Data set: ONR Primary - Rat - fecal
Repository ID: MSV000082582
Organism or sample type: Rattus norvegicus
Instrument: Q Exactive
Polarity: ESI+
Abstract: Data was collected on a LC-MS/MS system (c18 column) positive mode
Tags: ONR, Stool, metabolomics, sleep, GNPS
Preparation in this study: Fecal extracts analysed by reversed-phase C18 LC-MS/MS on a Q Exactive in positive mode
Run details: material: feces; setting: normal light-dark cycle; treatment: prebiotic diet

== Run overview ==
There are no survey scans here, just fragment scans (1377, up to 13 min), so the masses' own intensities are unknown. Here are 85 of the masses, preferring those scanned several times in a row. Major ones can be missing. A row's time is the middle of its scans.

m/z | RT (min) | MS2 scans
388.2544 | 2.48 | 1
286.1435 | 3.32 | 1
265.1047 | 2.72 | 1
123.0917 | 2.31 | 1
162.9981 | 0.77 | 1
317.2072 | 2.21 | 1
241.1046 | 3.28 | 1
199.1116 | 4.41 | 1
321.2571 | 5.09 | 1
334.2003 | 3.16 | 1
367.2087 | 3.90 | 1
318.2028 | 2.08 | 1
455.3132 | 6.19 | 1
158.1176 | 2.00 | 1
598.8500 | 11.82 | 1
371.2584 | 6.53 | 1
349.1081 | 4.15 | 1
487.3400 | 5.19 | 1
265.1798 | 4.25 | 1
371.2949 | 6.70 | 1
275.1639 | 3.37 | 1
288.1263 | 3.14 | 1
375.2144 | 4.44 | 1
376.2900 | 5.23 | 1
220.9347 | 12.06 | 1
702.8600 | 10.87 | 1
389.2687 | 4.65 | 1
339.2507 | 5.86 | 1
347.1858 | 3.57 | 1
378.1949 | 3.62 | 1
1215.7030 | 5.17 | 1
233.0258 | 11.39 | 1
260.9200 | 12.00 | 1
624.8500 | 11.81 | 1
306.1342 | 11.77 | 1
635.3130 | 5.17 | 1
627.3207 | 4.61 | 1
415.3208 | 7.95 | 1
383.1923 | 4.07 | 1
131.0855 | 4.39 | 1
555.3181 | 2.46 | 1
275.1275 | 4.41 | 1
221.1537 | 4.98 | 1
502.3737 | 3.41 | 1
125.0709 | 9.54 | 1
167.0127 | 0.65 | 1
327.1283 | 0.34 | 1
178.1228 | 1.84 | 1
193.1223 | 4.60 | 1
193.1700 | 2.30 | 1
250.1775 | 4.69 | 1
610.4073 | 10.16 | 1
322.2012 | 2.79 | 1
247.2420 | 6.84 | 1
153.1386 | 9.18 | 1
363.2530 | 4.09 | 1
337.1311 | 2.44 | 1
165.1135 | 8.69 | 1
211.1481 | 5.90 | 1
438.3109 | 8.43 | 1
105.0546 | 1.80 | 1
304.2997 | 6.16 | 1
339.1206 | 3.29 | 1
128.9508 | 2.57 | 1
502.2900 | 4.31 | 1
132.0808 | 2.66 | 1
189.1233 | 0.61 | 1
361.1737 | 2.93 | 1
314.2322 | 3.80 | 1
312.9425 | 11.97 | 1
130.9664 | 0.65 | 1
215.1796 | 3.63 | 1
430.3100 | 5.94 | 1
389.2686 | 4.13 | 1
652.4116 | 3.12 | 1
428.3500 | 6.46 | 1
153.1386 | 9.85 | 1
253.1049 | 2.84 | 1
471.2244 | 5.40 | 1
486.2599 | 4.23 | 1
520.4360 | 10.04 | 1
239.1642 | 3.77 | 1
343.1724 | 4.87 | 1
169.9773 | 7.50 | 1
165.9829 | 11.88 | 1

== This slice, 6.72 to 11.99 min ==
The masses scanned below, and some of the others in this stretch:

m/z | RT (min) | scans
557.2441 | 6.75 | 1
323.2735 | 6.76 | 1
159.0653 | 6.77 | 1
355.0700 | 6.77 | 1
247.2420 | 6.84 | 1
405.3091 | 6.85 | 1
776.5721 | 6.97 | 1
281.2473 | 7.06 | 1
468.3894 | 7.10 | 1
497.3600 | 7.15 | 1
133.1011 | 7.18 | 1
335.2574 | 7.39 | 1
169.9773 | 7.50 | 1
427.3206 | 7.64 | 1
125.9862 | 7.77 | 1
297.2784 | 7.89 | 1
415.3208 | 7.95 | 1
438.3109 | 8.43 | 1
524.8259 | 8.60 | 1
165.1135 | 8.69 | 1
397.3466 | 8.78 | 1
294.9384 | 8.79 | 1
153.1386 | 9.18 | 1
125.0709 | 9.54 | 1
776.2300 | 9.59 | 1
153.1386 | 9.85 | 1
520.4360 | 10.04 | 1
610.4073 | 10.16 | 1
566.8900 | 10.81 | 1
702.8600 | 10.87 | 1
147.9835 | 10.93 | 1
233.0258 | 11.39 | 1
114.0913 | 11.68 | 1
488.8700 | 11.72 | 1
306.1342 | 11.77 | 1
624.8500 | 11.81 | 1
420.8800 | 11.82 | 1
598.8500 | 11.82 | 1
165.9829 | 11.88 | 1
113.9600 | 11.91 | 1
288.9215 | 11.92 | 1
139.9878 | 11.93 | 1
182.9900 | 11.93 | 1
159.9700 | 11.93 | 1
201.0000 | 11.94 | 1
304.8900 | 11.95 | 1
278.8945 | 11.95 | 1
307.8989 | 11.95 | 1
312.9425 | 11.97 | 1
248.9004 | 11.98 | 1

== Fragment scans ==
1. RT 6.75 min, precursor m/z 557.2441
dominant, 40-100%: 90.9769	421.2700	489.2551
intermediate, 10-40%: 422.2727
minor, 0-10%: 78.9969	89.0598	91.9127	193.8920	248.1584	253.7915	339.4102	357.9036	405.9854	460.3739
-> Low-mass fragments fit 89.0598 C4H9O2+.

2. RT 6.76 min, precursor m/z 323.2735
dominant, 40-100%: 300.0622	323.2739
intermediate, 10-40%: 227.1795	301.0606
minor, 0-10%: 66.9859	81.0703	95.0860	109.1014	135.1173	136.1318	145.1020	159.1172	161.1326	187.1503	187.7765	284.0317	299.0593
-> Composition C24H35+; not identified further. A better scan would help confirm this.

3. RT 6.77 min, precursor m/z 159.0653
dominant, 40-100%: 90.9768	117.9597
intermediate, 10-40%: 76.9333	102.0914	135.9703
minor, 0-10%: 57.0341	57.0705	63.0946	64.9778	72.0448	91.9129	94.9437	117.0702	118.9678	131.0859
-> Likely inorganic or metal-containing ion. (p = 0.80)

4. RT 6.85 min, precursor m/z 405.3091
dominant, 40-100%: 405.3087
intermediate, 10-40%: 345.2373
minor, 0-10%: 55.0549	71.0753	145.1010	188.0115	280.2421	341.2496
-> Low-mass fragments fit 145.1010 C11H13+, 55.0549 C4H7+.

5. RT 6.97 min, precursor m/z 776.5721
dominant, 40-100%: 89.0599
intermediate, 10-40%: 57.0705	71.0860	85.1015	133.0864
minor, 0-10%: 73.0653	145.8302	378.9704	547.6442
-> C38H82NO14+; most likely C38H78O14 as [M+NH4]+. No structure assigned. (p = 0.89). Likely class: Organooxygen compounds.
Fragment ions:
  133.0864 = C6H13O3+
  89.0599 = C4H9O2+
  85.1015 = C6H13+
  73.0653 = C4H9O+
  71.0860 = C5H11+
  57.0705 = C4H9+
Candidates for C38H78O14 [M+NH4]+, with the chance of each:
  CCCCCCCCCCCCOCCOCCOCCOCCOCCOCCOCCOCCOCCOCCOCCOCCOCCO 47%
  not listed 53%

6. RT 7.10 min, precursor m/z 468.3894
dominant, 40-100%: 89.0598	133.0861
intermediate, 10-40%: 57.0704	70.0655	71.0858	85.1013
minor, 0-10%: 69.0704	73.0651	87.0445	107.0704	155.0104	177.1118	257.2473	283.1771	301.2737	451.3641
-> Composition C24H54NO7+; not identified further. (p = 1.00). Likely class: Organooxygen compounds.
Fragment ions:
  451.3641 = C24H51O7+ loss of NH3
  85.1013 = C6H13+
  73.0651 = C4H9O+
  71.0858 = C5H11+
  57.0704 = C4H9+

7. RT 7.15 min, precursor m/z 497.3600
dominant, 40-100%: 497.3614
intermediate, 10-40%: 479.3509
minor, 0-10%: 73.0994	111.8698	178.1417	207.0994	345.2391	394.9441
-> C30H50NaO4+; most likely C30H50O4 as [M+Na]+. No structure assigned. (p = 0.92). Likely class: Prenol lipids.
Fragment ions:
  497.3614 = C30H50NaO4+ (precursor)
  479.3509 = C30H48NaO3+ loss of H2O
  345.2391 = C20H34NaO3+
  207.0994 = C10H16NaO3+
Candidates for C30H50O4 [M+Na]+, with the chance of each:
  Isoiridogermanal, CC(C)=CCCC(C)=CCC(O)C(C)=CCCC1(C)C(CCCO)C(=C(C)C=O)CCC1(C)O 8%
  CC(C)=CCCC(C)=CC(O)CC(C)=CCCC1(C)C(CCCO)C(=C(C)C=O)CCC1(C)O 5%
  not listed 87%

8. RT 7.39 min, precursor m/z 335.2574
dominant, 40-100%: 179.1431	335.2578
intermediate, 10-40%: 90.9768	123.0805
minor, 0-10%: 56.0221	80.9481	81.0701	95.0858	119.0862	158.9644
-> Composition C21H35O3+; not identified further. (p = 0.99).
Fragment ions:
  335.2578 = C21H35O3+ (precursor)
  179.1431 = C12H19O+
  123.0805 = C8H11O+
  119.0862 = C9H11+
  95.0858 = C7H11+
  81.0701 = C6H9+

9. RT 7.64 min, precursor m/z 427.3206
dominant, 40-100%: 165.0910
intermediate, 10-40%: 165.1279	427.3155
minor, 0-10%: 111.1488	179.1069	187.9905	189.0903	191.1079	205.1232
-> Best ion formula, uncertain: C28H43O3+. (p = 0.81).
Fragment ions:
  205.1232 = C13H17O2+
  191.1079 = C12H15O2+
  189.0903 = C12H13O2+
  179.1069 = C11H15O2+
  165.1279 = C11H17O+
  165.0910 = C10H13O2+
Candidates for C28H42O3 [M+H]+, with the chance of each:
  CC(C)=CCCC(C)=CCCC(C)=CCCC(C)(O)CCC1=CC(=O)C(C)=C(C)C1=O 8%
  13'-Hydroxy-gamma-tocotrienol, CC(=CCCC(C)=CCCC(C)=CCCC1(C)CCc2cc(O)c(C)c(C)c2O1)CO 4%
  CC(C)=CCCC(C)=CCCC(C)=CCCC(C)(O)CCC1=C(C)C(=O)C=C(C)C1=O 3%
  not listed 85%

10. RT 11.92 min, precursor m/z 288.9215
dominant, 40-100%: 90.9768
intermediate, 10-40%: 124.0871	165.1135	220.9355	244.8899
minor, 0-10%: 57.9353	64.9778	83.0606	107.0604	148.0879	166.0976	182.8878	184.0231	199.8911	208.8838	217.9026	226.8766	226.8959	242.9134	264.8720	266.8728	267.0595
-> Likely inorganic or metal-containing ion. (p = 0.80)

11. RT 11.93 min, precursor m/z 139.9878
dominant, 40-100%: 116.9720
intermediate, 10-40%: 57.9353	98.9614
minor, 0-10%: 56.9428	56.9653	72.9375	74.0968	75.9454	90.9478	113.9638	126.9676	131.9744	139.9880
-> Likely inorganic or metal-containing ion. A better scan would help confirm this. (p = 0.78)

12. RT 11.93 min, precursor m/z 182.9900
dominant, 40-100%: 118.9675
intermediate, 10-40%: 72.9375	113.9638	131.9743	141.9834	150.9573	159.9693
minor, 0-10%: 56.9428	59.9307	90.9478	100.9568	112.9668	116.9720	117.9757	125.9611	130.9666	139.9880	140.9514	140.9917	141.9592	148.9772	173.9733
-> Likely inorganic or metal-containing ion. (p = 0.80)

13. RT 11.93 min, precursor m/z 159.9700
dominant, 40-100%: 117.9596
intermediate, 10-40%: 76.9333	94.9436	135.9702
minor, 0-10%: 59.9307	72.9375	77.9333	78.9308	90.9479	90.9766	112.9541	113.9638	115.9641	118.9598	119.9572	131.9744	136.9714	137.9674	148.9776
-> Likely inorganic or metal-containing ion. (p = 0.80)

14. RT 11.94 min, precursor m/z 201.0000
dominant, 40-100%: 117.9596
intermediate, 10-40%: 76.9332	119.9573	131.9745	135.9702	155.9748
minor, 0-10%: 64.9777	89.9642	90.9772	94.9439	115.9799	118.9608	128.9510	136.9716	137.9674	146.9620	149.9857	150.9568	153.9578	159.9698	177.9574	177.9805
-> Likely inorganic or metal-containing ion. (p = 0.80)

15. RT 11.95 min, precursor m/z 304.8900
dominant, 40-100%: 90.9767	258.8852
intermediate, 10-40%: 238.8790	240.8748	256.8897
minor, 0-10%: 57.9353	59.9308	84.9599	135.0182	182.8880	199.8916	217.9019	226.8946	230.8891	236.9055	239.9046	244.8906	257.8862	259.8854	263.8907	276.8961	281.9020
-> Likely inorganic or metal-containing ion. (p = 0.80)

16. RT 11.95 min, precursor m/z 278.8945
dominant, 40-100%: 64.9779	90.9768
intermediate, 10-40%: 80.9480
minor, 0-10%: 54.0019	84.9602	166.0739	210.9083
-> Likely inorganic or metal-containing ion. (p = 0.80)

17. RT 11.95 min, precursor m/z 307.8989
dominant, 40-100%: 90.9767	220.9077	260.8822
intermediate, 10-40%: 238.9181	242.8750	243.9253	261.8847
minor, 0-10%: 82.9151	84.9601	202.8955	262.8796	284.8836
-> Likely inorganic or metal-containing ion. (p = 0.80)

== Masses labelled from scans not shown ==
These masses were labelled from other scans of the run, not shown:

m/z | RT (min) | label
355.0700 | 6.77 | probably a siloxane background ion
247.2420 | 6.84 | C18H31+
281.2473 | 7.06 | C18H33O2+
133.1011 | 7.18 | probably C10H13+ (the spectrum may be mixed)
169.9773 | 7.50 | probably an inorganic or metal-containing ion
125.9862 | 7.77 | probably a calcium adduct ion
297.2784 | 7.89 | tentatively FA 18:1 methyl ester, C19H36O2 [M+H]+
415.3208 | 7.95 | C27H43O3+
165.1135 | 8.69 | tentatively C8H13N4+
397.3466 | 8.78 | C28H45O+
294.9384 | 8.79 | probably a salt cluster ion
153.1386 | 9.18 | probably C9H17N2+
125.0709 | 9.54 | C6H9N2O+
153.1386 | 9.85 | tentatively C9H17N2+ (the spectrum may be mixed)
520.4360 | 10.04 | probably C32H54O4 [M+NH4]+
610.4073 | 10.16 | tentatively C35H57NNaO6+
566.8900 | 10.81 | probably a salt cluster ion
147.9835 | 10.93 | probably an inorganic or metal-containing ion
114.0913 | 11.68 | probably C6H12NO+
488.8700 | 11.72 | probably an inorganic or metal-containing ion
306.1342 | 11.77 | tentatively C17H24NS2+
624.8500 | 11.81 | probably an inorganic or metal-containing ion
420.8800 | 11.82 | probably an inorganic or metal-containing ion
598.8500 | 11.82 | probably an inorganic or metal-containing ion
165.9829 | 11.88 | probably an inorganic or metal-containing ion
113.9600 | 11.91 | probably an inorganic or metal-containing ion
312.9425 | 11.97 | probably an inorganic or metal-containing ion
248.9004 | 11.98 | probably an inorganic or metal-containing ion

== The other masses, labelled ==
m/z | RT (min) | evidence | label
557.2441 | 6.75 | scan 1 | not assigned
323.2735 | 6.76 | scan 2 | probably C24H35+
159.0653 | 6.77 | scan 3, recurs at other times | probably an inorganic or metal-containing ion (perhaps background, or a peak's tail)
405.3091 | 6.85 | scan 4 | not assigned
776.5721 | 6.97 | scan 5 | probably C38H78O14 [M+NH4]+
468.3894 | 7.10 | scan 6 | C24H54NO7+
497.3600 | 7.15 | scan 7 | probably C30H50O4 [M+Na]+
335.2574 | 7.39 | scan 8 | C21H35O3+
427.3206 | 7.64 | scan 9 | tentatively C28H43O3+
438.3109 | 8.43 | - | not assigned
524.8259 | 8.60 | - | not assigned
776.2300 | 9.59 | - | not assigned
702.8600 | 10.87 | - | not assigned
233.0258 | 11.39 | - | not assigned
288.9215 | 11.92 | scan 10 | probably an inorganic or metal-containing ion
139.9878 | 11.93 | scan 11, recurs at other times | probably an inorganic or metal-containing ion (perhaps background, or a peak's tail)
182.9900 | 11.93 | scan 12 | probably an inorganic or metal-containing ion
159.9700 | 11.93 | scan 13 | probably an inorganic or metal-containing ion
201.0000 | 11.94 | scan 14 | probably an inorganic or metal-containing ion
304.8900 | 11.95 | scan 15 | probably an inorganic or metal-containing ion
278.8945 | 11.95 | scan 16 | probably an inorganic or metal-containing ion
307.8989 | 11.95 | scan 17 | probably an inorganic or metal-containing ion